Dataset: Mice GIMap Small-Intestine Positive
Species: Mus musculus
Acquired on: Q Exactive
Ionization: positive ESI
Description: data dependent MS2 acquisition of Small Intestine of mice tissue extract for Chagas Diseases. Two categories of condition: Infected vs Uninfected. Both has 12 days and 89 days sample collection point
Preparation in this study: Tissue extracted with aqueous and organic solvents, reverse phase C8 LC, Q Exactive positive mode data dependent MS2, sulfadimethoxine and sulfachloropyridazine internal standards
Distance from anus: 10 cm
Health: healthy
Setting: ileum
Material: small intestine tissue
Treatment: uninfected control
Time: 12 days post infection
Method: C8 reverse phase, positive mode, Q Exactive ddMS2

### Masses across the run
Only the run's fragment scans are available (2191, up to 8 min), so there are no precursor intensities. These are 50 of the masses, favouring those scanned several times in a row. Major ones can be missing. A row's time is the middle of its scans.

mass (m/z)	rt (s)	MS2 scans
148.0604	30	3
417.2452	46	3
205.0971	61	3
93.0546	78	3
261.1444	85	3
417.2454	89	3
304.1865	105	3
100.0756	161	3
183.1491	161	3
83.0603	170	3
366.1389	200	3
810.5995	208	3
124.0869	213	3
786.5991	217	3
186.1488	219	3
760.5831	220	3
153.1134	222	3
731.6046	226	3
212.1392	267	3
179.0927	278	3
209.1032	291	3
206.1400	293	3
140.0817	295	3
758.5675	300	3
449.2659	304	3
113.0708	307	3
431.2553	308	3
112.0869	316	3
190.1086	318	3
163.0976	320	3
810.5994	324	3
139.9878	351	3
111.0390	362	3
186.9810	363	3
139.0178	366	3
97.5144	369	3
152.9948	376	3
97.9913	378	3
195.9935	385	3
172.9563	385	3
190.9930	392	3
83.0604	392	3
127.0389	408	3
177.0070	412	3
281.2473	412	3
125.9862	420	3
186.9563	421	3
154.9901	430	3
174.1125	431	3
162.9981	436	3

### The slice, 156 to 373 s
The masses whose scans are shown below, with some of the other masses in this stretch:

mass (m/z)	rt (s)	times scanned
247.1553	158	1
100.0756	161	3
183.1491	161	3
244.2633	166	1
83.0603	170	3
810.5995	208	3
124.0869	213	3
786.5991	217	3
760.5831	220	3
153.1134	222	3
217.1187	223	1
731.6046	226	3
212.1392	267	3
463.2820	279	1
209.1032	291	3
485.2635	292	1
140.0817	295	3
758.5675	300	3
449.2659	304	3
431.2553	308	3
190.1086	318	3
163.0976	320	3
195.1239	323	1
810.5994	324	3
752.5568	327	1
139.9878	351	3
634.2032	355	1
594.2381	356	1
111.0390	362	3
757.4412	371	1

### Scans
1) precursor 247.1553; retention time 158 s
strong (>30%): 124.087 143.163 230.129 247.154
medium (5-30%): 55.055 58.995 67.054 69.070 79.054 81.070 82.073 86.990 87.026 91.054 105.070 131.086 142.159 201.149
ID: Ion formula probably C12H24NO2S+. The selected precursor is its M+1 isotope peak. Estimated probability 0.53.

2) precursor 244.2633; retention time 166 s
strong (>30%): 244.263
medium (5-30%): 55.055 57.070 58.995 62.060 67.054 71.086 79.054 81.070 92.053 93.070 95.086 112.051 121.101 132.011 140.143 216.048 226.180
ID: Ion formula probably C15H34NO+.

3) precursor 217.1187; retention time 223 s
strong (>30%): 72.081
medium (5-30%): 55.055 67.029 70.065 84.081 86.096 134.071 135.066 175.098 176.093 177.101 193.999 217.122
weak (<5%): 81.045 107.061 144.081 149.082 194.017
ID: Ion formula probably C10H13N6+. Estimated probability 0.77.
Structure candidates for C10H12N6 [M+H]+, most likely first:
  N#CCN(CC#N)CCN(CC#N)CC#N 42%
  not listed 58%
Assigned peaks:
  55.055 C4H7+
  67.029 C3H3N2+
  70.065 C4H8N+
  72.081 C4H10N+
  84.081 C5H10N+
  134.071 C7H8N3+ loss of C3H5N3
  135.066 C6H7N4+ loss of C4H6N2
  149.082 C7H9N4+ loss of C3H4N2
  175.098 C9H11N4+ loss of CH2N2
  176.093 C8H10N5+ loss of C2H3N
  177.101 C8H11N5+•

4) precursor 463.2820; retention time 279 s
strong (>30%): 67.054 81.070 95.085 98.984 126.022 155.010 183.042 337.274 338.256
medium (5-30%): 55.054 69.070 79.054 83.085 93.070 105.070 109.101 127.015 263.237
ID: [M+H]+ of C23H43O7P; a weak lead is CCCCCC=CCC=CCCCCCCCC(=O)OCC(O)COP(=O)(O)OCC or something close to it. Estimated probability 0.59.
Assigned peaks:
  55.054 C4H7+
  67.054 C5H7+
  69.070 C5H9+
  79.054 C6H7+
  81.070 C6H9+
  83.085 C6H11+
  93.070 C7H9+
  95.085 C7H11+
  98.984 H4O4P+
  105.070 C8H9+
  109.101 C8H13+
  127.015 C2H8O4P+
  155.010 C3H8O5P+
  183.042 C5H12O5P+
  263.237 C18H31O+
  337.274 C21H37O3+

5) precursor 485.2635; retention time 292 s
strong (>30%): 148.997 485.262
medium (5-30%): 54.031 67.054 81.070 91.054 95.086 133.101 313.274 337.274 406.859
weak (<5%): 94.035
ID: [M+Na]+ of C23H43O7P; a weak lead is CCCCCC=CCC=CCCCCCCCC(=O)OCC(O)COP(=O)(O)OCC or something close to it. Estimated probability 0.52.
Structure candidates for C23H43O7P [M+Na]+, most likely first:
  CCCCCC=CCC=CCCCCCCCC(=O)OCC(O)COP(=O)(O)OCC 38%
  CCCCCC=CCC=CCCCCCCCC(=O)OCC(O)COP(=O)(OC)OC (in silico) 8%
  not listed 54%
Assigned peaks:
  67.054 C5H7+
  81.070 C6H9+
  91.054 C7H7+
  95.086 C7H11+
  133.101 C10H13+
  148.997 C2H7NaO4P+
  313.274 C19H37O3+
  337.274 C21H37O3+
  485.262 precursor

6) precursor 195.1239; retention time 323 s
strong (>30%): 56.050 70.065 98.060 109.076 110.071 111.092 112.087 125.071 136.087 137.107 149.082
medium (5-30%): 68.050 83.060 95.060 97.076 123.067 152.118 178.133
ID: Composition C9H15N4O+; not identified further. Another ion of the same compound would help confirm this. Estimated probability 0.98.
Assigned peaks:
  56.050 C3H6N+
  68.050 C4H6N+
  70.065 C4H8N+
  83.060 C4H7N2+
  95.060 C5H7N2+
  97.076 C5H9N2+ loss of C4H6N2O
  98.060 C5H8NO+ loss of C4H7N3
  109.076 C6H9N2+ loss of C3H6N2O
  110.071 C5H8N3+ loss of C4H7NO
  111.092 C6H11N2+ loss of C3H4N2O
  112.087 C5H10N3+ loss of C4H5NO
  123.067 C5H7N4+ loss of C4H8O
  125.071 C6H9N2O+ loss of C3H6N2
  136.087 C7H10N3+ loss of C2H5NO
  137.107 C8H13N2+ loss of CH2N2O
  149.082 C7H9N4+ loss of C2H6O
  152.118 C8H14N3+ loss of HNCO

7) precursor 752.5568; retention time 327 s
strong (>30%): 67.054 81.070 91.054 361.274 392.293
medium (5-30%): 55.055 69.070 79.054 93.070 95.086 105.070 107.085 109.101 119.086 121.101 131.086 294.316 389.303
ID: Tentative: PE O-38:5 (C43H78NO7P, [M+H]+).
Assigned peaks:
  91.054 C7H7+
  93.070 C7H9+
  95.086 C7H11+
  105.070 C8H9+
  107.085 C8H11+
  109.101 C8H13+
  119.086 C9H11+
  121.101 C9H13+
  131.086 C10H11+
  294.316 C20H40N+
  361.274 C23H37O3+
  392.293 C20H43NO4P+

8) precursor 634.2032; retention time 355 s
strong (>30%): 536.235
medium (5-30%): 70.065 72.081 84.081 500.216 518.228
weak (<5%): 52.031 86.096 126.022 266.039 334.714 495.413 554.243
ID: Fragments with one fitting formula: 84.081 C5H10N+, 72.081 C4H10N+, 70.065 C4H8N+.

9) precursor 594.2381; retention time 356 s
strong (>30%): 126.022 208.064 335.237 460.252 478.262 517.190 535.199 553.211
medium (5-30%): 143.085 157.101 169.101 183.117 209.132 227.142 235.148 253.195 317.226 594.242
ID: Composition C26H44NO10S2+; not identified further. Estimated probability 0.95. Class: Steroids and steroid derivatives.
Assigned peaks:
  126.022 C2H8NO3S+
  143.085 C11H11+
  157.101 C12H13+
  169.101 C13H13+
  183.117 C14H15+
  208.064 C7H14NO4S+
  209.132 C16H17+
  227.142 C16H19O+
  235.148 C18H19+
  253.195 C19H25+
  317.226 C24H29+
  335.237 C24H31O+
  553.211 C24H41O10S2+ loss of C2H3N
  594.242 precursor

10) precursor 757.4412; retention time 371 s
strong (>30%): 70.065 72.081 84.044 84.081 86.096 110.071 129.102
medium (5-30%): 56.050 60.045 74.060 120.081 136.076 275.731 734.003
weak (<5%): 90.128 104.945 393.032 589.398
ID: Fragments with one fitting formula: 136.076 C8H10NO+, 129.102 C6H13N2O+, 120.081 C8H10N+, 110.071 C5H8N3+, 86.096 C5H12N+, 84.081 C5H10N+, 84.044 C4H6NO+, 74.060 C3H8NO+, 72.081 C4H10N+, 70.065 C4H8N+, 60.045 C2H6NO+, 56.050 C3H6N+. Often a marker: 120.081 (phenylalanine immonium), 110.071 (histidine immonium), 86.096 (leucine or isoleucine immonium); isomers are possible.

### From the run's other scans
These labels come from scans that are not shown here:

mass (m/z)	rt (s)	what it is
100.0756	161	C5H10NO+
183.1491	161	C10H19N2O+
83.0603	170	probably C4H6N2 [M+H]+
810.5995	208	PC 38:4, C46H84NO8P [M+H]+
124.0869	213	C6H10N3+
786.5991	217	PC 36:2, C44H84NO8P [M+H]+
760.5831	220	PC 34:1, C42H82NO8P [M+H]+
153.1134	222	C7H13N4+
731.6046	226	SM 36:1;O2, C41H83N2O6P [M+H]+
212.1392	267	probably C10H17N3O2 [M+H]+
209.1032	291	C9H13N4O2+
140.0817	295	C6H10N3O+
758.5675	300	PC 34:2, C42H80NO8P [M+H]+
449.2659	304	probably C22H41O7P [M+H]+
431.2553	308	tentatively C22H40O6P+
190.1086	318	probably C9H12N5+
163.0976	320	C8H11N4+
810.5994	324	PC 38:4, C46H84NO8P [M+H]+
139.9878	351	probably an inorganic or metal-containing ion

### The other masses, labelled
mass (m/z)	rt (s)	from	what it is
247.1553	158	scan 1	perhaps an isotope peak of C12H24NO2S+
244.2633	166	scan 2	tentatively C15H34NO+
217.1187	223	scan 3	tentatively C10H13N6+
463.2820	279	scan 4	tentatively CCCCCC=CCC=CCCCCCCCC(=O)OCC(O)COP(=O)(O)OCC or an isomer, C23H43O7P [M+H]+
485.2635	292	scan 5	tentatively CCCCCC=CCC=CCCCCCCCC(=O)OCC(O)COP(=O)(O)OCC or an isomer, C23H43O7P [M+Na]+
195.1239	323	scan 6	probably C9H15N4O+
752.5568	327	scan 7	tentatively PE O-38:5 or an isomer, C43H78NO7P [M+H]+
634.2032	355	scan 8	unlabelled
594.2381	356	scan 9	C26H44NO10S2+
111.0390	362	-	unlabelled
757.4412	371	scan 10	unlabelled